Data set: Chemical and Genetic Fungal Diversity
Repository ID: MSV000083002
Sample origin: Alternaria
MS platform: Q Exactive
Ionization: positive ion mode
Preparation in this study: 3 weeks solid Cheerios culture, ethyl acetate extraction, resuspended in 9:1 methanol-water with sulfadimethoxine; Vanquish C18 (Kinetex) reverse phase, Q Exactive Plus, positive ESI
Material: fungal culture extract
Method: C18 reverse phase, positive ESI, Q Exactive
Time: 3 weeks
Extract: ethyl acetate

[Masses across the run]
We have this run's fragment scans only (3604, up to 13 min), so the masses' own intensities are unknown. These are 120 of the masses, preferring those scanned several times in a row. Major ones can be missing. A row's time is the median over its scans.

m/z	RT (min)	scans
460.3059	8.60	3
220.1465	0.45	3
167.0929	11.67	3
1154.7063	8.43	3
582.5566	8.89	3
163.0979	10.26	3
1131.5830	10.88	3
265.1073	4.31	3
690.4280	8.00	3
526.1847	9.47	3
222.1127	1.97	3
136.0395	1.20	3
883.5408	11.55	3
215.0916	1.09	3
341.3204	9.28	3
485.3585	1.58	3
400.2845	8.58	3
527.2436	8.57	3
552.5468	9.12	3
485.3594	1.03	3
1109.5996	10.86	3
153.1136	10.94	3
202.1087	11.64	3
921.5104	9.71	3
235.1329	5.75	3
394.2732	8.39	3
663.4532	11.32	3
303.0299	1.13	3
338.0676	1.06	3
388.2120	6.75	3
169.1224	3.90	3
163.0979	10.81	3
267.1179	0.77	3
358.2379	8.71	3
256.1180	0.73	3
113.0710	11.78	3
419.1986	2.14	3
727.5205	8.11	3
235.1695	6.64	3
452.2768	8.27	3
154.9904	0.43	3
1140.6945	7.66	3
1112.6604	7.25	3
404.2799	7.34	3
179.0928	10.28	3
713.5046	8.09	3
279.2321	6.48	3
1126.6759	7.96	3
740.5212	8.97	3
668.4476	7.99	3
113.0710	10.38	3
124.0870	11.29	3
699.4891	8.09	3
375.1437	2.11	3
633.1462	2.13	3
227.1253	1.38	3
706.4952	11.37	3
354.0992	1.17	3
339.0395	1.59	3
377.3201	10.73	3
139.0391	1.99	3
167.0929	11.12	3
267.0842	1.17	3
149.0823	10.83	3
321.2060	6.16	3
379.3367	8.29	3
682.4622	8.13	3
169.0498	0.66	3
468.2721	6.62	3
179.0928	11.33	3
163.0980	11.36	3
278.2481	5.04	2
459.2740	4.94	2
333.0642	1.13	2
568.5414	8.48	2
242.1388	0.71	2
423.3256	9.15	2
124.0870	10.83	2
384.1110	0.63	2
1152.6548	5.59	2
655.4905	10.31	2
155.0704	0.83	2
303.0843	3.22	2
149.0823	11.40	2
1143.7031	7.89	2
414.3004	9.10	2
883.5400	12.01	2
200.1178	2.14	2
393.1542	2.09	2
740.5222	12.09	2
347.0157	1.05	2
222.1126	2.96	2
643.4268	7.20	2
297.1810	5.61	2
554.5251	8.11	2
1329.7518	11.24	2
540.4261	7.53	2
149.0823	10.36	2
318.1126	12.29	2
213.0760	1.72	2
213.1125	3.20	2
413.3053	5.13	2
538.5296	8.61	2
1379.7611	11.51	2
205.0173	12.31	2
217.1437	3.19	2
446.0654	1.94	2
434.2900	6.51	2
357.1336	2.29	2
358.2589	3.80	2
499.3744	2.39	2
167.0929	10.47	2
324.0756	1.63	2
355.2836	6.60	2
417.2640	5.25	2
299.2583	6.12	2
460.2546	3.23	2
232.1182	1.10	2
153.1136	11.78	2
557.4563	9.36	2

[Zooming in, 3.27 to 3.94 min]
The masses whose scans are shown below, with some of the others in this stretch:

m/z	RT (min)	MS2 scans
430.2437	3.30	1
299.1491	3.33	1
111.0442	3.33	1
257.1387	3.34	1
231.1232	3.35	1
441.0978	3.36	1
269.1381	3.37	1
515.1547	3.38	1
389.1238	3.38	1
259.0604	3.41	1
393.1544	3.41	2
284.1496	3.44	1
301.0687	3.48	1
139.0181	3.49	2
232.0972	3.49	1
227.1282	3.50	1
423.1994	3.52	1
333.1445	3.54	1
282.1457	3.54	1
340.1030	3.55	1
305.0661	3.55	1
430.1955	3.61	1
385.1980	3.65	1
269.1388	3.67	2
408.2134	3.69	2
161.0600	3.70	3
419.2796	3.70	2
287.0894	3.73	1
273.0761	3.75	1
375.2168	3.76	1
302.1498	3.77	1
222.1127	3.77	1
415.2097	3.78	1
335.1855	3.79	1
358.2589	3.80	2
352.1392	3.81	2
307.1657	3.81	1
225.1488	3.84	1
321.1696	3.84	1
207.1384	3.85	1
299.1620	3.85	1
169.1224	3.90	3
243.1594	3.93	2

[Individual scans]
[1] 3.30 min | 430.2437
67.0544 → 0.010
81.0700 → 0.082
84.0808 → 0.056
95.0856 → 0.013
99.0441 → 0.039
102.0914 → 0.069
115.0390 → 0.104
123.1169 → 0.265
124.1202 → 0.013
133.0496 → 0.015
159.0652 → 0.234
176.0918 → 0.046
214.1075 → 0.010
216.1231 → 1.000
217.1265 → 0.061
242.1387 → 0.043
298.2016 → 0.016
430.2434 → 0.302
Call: [M+H]+ of C21H35NO8, probably COC(=O)CCC(=O)OCCN1C(C)(C)CC(OC(=O)CCC(=O)OC)CC1(C)C. Confidence 0.78. Class: Carboxylic acids and derivatives.
Peak assignments: m/z 81.0700 C6H9+ | m/z 84.0808 C5H10N+ tetrahydropyridinium (piperidine type) | m/z 102.0914 C5H12NO+ | m/z 115.0390 C5H7O3+ from *C(=O)CCC(=O)OC | m/z 123.1169 C9H15+ | m/z 159.0652 C7H11O4+ from *CCOC(=O)CCC(=O)OC | m/z 176.0918 C7H14NO4+ | m/z 216.1231 C10H18NO4+ | m/z 242.1387 C12H20NO4+ | m/z 430.2434 C21H36NO8+ (precursor)
Candidates for C21H35NO8 [M+H]+, with the chance of each: COC(=O)CCC(=O)OCCN1C(C)(C)CC(OC(=O)CCC(=O)OC)CC1(C)C (0.78) | other (0.22)

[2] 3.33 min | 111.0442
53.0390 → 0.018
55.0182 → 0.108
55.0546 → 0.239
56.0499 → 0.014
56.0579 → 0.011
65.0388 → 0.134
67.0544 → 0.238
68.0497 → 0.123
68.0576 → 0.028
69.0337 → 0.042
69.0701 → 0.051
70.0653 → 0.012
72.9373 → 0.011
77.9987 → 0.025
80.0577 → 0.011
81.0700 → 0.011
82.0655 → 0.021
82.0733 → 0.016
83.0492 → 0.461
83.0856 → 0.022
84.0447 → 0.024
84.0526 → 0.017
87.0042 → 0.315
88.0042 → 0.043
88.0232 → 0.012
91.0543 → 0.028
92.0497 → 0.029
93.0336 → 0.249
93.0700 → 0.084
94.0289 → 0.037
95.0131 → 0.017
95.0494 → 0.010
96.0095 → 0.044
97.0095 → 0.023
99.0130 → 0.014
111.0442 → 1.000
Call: C6H7O2+; most likely C6H6O2 as [M+H]+. No structure assigned. Confidence 0.90.
Peak assignments: m/z 55.0182 C3H3O+ loss of C3H4O | m/z 55.0546 C4H7+ loss of C2O2 | m/z 65.0388 C5H5+ loss of CH2O2 | m/z 67.0544 C5H7+ loss of CO2 | m/z 69.0337 C4H5O+ loss of C2H2O | m/z 83.0492 C5H7O+ loss of CO | m/z 93.0336 C6H5O+ loss of H2O | m/z 111.0442 C6H7O2+ (precursor)

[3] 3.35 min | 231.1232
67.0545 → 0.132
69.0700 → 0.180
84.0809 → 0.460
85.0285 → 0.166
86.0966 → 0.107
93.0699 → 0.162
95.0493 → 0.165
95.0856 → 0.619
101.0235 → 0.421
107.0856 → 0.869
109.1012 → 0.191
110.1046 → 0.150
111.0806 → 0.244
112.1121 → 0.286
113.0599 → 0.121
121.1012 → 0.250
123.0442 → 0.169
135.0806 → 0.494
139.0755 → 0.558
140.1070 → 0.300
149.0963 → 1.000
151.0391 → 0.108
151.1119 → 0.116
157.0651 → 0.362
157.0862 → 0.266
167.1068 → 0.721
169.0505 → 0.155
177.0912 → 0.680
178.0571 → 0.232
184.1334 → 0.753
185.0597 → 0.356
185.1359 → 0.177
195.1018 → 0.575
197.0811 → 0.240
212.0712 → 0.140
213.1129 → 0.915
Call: Losses from the precursor: H2O to 213.1129, 2 H2O to 195.1018, 3 H2O to 177.0912, CH2O2 + H2O to 167.1068. Small ions: 157.0862 C8H13O3+, 151.1119 C10H15O+, 140.1070 C8H14NO+, 113.0599 C6H9O2+, 112.1121 C7H14N+, 111.0806 C7H11O+, 109.1012 C8H13+, 107.0856 C8H11+, 101.0235 C4H5O3+, 95.0856 C7H11+, 95.0493 C6H7O+, 93.0699 C7H9+, 86.0966 C5H12N+, 85.0285 C4H5O2+, 84.0809 C5H10N+, 69.0700 C5H9+, 67.0545 C5H7+. No formula scored well. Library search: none.

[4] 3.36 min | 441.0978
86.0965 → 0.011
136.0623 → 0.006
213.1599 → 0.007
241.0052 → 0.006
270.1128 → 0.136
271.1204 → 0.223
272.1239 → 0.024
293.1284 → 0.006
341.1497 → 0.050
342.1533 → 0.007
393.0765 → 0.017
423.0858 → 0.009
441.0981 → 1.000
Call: Ranked ion formulas (unconfirmed): C20H23Cl2N2O5+, score 0.17. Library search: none.

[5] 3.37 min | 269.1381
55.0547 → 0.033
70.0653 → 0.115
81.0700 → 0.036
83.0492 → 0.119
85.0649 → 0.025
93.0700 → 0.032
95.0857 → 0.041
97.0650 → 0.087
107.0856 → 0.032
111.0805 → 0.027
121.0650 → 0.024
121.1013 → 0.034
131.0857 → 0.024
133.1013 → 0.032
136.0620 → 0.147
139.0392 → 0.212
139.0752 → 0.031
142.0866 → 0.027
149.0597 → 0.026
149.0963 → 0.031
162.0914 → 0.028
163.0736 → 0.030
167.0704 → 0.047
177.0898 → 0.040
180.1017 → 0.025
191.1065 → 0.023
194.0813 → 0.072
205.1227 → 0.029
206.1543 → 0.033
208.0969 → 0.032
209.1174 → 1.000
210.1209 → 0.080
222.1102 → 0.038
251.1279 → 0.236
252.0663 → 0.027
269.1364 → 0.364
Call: Losses from the precursor: H2O to 251.1279, C2H4O2 to 209.1174. Small ions: 139.0392 C7H7O3+, 97.0650 C6H9O+, 83.0492 C5H7O+, 70.0653 C4H8N+. No formula scored well. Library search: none.

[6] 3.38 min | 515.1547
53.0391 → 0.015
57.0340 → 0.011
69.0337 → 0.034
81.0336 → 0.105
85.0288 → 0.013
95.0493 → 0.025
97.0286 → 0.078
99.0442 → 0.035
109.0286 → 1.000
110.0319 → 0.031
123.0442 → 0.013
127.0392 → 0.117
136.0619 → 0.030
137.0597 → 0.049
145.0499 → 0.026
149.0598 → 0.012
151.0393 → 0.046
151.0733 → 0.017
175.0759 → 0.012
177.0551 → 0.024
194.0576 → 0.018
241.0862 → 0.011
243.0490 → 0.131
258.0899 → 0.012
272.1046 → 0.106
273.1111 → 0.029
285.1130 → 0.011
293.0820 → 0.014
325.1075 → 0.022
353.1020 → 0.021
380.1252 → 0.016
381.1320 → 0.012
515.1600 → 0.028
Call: Small ions: 127.0392 C6H7O3+, 109.0286 C6H5O2+, 97.0286 C5H5O2+, 81.0336 C5H5O+. No formula scored well. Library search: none.

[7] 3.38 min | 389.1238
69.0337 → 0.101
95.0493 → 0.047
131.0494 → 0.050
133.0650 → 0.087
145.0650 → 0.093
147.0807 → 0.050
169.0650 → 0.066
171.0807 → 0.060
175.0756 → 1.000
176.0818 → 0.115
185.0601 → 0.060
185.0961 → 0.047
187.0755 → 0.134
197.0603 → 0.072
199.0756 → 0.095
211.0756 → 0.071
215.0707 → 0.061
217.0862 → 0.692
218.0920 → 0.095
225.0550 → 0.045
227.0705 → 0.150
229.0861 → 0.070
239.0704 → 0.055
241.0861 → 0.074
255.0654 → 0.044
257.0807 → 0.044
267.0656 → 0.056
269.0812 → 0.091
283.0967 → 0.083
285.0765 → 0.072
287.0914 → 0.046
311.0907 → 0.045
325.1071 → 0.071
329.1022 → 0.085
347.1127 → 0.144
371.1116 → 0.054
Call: C20H21O8+; most likely C20H20O8 as [M+H]+. No structure assigned. Confidence 0.81.
Peak assignments: m/z 69.0337 C4H5O+ | m/z 95.0493 C6H7O+ | m/z 131.0494 C9H7O+ | m/z 133.0650 C9H9O+ | m/z 145.0650 C10H9O+ | m/z 147.0807 C10H11O+ | m/z 169.0650 C12H9O+ | m/z 171.0807 C12H11O+ | m/z 175.0756 C11H11O2+ | m/z 185.0601 C12H9O2+ | m/z 185.0961 C13H13O+ | m/z 187.0755 C12H11O2+ | m/z 197.0603 C13H9O2+ | m/z 199.0756 C13H11O2+ | m/z 211.0756 C14H11O2+ | m/z 215.0707 C13H11O3+ | m/z 217.0862 C13H13O3+ | m/z 225.0550 C14H9O3+ | m/z 227.0705 C14H11O3+ | m/z 229.0861 C14H13O3+ | m/z 239.0704 C15H11O3+ | m/z 241.0861 C15H13O3+ | m/z 255.0654 C15H11O4+ | m/z 257.0807 C15H13O4+ | m/z 267.0656 C16H11O4+ | m/z 269.0812 C16H13O4+ | m/z 283.0967 C17H15O4+ | m/z 285.0765 C16H13O5+ | m/z 287.0914 C16H15O5+ | m/z 311.0907 C18H15O5+ loss of C2H6O3 | m/z 325.1071 C19H17O5+ loss of CH2O2 + H2O | m/z 329.1022 C18H17O6+ loss of C2H4O2 | m/z 347.1127 C18H19O7+ loss of C2H2O | m/z 371.1116 C20H19O7+ loss of H2O
Candidates for C20H20O8 [M+H]+, with the chance of each: Epoxyquinol B, CC1OC2C3=C(C(=O)C4OC4C3O)C1C1C(C)OC=C3C(O)C4OC4C(=O)C321 (0.14) | other (0.86)

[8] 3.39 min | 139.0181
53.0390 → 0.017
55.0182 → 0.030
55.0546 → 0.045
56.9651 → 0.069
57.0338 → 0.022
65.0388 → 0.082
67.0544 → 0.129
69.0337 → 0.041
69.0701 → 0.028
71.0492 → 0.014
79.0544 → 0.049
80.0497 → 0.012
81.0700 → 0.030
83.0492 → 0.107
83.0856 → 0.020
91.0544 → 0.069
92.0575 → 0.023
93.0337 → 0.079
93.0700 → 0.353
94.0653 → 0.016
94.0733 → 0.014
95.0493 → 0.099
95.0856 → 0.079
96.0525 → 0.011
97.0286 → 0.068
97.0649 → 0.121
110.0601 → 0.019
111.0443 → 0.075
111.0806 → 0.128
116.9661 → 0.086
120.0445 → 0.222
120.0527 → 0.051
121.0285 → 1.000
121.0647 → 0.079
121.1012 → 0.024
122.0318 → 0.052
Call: Small ions: 65.0388 C5H5+. No formula scored well. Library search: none.

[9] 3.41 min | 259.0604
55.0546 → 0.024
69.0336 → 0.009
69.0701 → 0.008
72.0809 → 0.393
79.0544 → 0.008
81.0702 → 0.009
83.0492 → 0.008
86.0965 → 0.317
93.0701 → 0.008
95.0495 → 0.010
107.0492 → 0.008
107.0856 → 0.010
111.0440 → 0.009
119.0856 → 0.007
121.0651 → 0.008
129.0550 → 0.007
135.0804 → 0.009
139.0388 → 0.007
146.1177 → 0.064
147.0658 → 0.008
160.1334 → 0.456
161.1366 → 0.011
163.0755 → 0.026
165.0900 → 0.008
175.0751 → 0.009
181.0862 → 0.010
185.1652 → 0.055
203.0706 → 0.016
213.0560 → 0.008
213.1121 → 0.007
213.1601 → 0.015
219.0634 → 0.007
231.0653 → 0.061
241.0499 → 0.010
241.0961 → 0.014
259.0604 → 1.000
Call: Losses from the precursor: CO to 231.0653. Small ions: 72.0809 C4H10N+, 55.0546 C4H7+. No formula scored well. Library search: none.

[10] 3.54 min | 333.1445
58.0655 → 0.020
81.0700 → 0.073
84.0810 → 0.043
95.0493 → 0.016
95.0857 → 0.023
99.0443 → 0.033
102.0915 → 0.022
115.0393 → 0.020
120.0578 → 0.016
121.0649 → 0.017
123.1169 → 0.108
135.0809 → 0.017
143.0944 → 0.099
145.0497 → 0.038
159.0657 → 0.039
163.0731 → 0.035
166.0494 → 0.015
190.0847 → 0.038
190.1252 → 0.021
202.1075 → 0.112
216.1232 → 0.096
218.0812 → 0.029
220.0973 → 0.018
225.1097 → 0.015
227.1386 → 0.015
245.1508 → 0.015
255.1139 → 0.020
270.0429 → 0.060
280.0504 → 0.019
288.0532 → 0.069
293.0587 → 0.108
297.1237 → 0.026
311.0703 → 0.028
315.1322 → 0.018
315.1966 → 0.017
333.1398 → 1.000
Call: Losses from the precursor: 2 H2O to 297.1237. Small ions: 145.0497 C6H9O4+, 135.0809 C9H11O+, 123.1169 C9H15+, 121.0649 C8H9O+, 115.0393 C5H7O3+, 102.0915 C5H12NO+, 99.0443 C5H7O2+, 95.0857 C7H11+, 95.0493 C6H7O+, 84.0810 C5H10N+, 81.0700 C6H9+, 58.0655 C3H8N+. No formula scored well. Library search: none.

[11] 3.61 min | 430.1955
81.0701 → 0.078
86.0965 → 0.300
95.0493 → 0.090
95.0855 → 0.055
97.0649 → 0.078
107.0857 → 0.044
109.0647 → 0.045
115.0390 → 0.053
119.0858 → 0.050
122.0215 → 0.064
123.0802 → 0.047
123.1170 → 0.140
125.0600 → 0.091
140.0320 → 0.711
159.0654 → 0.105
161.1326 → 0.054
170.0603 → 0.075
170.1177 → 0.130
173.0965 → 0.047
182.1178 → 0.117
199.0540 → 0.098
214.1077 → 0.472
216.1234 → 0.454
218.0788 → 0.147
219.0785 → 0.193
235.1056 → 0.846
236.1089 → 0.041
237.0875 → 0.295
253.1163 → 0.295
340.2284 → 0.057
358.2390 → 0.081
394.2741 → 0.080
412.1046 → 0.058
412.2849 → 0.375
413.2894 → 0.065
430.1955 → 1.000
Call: Small ions: 170.1177 C9H16NO2+, 161.1326 C12H17+, 159.0654 C7H11O4+, 125.0600 C7H9O2+, 123.1170 C9H15+, 119.0858 C9H11+, 115.0390 C5H7O3+, 109.0647 C7H9O+, 107.0857 C8H11+, 97.0649 C6H9O+, 95.0855 C7H11+, 95.0493 C6H7O+, 86.0965 C5H12N+, 81.0701 C6H9+. No formula scored well. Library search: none.

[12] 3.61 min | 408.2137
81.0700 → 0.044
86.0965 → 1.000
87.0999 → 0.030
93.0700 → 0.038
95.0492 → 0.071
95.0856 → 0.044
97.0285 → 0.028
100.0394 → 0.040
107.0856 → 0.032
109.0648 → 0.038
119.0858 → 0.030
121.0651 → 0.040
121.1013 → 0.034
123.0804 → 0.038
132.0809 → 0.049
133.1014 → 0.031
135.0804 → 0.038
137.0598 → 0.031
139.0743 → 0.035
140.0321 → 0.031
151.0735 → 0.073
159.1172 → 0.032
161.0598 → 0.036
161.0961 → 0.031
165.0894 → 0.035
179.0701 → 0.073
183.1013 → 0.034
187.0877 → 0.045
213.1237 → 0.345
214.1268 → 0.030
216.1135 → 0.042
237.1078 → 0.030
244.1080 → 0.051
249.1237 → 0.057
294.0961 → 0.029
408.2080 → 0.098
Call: C20H30N3O6+; most likely C20H29N3O6 as [M+H]+. No structure assigned. This scan alone may not settle the call. Confidence 0.87.
Peak assignments: m/z 81.0700 C6H9+ | m/z 86.0965 C5H12N+ | m/z 95.0492 C6H7O+ | m/z 95.0856 C7H11+ | m/z 132.0809 C9H10N+ | m/z 179.0701 C10H11O3+ | m/z 213.1237 C10H17N2O3+ | m/z 216.1135 C12H14N3O+ | m/z 244.1080 C13H14N3O2+ | m/z 249.1237 C13H17N2O3+
Candidates for C20H29N3O6 [M+H]+, with the chance of each: CC(=O)NC(C(=O)NC(Cc1ccccc1)C(=O)NC(C(=O)O)C(C)O)C(C)C (in silico) (0.12) | other (0.88)

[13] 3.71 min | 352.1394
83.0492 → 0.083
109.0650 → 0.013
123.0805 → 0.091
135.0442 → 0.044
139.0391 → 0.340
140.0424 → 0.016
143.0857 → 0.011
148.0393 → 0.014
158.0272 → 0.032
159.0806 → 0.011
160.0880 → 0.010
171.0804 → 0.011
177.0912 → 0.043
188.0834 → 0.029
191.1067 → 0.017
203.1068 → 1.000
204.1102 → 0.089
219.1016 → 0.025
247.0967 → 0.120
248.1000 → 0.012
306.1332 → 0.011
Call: Ion formula probably C17H22NO7+. Confidence 0.89.
Peak assignments: m/z 83.0492 C5H7O+ | m/z 123.0805 C8H11O+ | m/z 135.0442 C8H7O2+ | m/z 139.0391 C7H7O3+ | m/z 177.0912 C11H13O2+ | m/z 203.1068 C13H15O2+ | m/z 247.0967 C14H15O4+

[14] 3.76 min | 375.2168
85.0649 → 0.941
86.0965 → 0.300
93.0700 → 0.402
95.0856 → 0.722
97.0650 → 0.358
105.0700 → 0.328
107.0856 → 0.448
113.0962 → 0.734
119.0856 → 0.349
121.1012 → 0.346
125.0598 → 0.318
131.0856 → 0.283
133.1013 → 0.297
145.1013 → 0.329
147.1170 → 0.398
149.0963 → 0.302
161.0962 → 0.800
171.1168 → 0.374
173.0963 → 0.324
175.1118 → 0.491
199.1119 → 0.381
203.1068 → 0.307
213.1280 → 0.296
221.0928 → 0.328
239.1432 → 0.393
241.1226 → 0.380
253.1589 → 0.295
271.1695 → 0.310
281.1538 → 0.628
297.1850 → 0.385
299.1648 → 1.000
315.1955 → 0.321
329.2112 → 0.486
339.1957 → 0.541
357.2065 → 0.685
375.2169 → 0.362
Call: Losses from the precursor: H2O to 357.2065, 2 H2O to 339.1957, CH2O2 to 329.2112, C2H4O2 to 315.1955. Small ions: 171.1168 C13H15+, 149.0963 C10H13O+, 147.1170 C11H15+, 145.1013 C11H13+, 133.1013 C10H13+, 131.0856 C10H11+, 125.0598 C7H9O2+, 119.0856 C9H11+, 113.0962 C7H13O+, 107.0856 C8H11+, 105.0700 C8H9+, 97.0650 C6H9O+, 95.0856 C7H11+, 93.0700 C7H9+, 86.0965 C5H12N+, 85.0649 C5H9O+. No formula scored well. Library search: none.

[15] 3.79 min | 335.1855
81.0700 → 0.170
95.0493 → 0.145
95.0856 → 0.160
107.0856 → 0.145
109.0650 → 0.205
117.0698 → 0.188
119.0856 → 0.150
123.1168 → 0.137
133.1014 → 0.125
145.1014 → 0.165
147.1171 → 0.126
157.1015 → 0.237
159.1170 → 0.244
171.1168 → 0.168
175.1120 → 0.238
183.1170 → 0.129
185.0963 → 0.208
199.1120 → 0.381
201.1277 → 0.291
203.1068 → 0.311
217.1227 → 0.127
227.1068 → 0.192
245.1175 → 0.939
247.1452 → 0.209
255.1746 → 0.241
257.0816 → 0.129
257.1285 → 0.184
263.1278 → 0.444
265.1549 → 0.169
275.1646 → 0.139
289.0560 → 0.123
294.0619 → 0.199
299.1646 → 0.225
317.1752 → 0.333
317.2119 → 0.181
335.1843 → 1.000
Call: Ion formula C19H27O5+; adduct and structure open. Confidence 0.98.
Peak assignments: m/z 81.0700 C6H9+ | m/z 95.0493 C6H7O+ | m/z 95.0856 C7H11+ | m/z 107.0856 C8H11+ | m/z 109.0650 C7H9O+ | m/z 117.0698 C9H9+ | m/z 119.0856 C9H11+ | m/z 123.1168 C9H15+ | m/z 133.1014 C10H13+ | m/z 145.1014 C11H13+ | m/z 147.1171 C11H15+ | m/z 157.1015 C12H13+ | m/z 159.1170 C12H15+ | m/z 171.1168 C13H15+ | m/z 175.1120 C12H15O+ | m/z 183.1170 C14H15+ | m/z 185.0963 C13H13O+ | m/z 199.1120 C14H15O+ | m/z 201.1277 C14H17O+ | m/z 203.1068 C13H15O2+ | m/z 217.1227 C14H17O2+ | m/z 245.1175 C15H17O3+ loss of C4H10O2 | m/z 255.1746 C18H23O+ loss of CH4O4 | m/z 263.1278 C15H19O4+ loss of C4H8O | m/z 275.1646 C17H23O3+ loss of C2H4O2 | m/z 299.1646 C19H23O3+ loss of 2 H2O | m/z 317.1752 C19H25O4+ loss of H2O | m/z 335.1843 C19H27O5+ (precursor)

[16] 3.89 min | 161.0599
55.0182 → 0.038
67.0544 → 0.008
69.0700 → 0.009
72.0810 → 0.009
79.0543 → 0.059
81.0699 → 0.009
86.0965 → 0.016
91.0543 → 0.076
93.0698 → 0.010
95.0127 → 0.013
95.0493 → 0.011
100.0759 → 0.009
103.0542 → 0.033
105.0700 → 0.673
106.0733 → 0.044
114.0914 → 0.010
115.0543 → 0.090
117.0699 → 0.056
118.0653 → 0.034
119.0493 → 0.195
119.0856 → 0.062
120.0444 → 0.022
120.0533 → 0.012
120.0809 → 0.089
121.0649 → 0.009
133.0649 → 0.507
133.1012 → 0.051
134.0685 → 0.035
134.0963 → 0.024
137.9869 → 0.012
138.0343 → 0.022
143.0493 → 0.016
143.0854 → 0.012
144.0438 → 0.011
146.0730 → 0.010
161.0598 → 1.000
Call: Losses from the precursor: CO to 133.0649, C2H2O to 119.0493, CH2O2 to 115.0543. Ranked ion formulas (unconfirmed): C10H9O2+, score 0.94. If C10H9O2+: assigned product ions: 133.0649 C9H9O+, 119.0493 C8H7O+, 117.0699 C9H9+, 115.0543 C9H7+, 105.0700 C8H9+, 103.0542 C8H7+, 91.0543 C7H7+, 79.0543 C6H7+, 55.0182 C3H3O+. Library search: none.

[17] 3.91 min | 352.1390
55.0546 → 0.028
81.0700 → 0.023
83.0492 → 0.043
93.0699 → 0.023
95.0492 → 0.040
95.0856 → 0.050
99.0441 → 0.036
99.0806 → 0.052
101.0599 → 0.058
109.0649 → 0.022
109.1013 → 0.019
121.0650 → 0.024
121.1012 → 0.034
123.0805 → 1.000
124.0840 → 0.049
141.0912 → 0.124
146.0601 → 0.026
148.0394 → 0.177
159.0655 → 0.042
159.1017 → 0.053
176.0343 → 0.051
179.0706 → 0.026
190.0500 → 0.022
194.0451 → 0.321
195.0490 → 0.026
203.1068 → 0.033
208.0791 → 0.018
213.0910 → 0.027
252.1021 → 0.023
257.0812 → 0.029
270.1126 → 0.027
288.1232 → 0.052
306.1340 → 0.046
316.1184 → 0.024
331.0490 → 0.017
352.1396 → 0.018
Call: Ion formula C17H22NO7+; adduct and structure open. Confidence 0.99.
Peak assignments: m/z 83.0492 C5H7O+ | m/z 95.0856 C7H11+ | m/z 99.0806 C6H11O+ | m/z 101.0599 C5H9O2+ | m/z 123.0805 C8H11O+ | m/z 141.0912 C8H13O2+ | m/z 148.0394 C8H6NO2+ | m/z 159.0655 C7H11O4+ | m/z 159.1017 C8H15O3+ | m/z 176.0343 C9H6NO3+ | m/z 194.0451 C9H8NO4+ | m/z 288.1232 C16H18NO4+ loss of CH2O2 + H2O | m/z 306.1340 C16H20NO5+ loss of CH2O2 | m/z 352.1396 C17H22NO7+ (precursor)

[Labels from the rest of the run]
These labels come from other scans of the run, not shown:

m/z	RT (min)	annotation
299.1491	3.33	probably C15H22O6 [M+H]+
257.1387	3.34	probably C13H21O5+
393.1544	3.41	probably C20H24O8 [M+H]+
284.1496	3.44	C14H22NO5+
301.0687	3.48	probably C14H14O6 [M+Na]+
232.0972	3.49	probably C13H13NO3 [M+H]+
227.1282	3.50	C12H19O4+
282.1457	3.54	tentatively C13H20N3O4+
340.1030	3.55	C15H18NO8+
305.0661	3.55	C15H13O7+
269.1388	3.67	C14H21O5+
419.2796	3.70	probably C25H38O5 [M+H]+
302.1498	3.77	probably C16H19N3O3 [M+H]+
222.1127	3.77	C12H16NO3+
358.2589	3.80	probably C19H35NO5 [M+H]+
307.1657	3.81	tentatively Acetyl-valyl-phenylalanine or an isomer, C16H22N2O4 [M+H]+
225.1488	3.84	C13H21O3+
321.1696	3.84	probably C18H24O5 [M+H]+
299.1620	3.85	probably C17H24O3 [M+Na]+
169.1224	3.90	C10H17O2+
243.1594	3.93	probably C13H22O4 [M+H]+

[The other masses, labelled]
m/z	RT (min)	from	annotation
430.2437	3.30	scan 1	likely COC(=O)CCC(=O)OCCN1C(C)(C)CC(OC(=O)CCC(=O)OC)CC1(C)C, C21H35NO8 [M+H]+, usually a lab contaminant
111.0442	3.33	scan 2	probably C6H6O2 [M+H]+
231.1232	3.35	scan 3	unassigned
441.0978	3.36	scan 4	unassigned
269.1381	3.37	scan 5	unassigned
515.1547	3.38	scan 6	unassigned
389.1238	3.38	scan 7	probably C20H20O8 [M+H]+
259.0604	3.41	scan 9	unassigned
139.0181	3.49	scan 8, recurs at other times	unassigned (perhaps background, or a peak's tail)
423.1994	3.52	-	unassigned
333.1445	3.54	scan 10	unassigned
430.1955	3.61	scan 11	unassigned
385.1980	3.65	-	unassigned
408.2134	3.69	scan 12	probably C20H29N3O6 [M+H]+
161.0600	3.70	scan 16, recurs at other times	unassigned (perhaps background, or a peak's tail)
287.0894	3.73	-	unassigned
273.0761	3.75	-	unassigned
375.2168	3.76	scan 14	unassigned
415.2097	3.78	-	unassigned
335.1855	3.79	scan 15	C19H27O5+
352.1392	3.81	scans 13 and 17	tentatively C17H22NO7+
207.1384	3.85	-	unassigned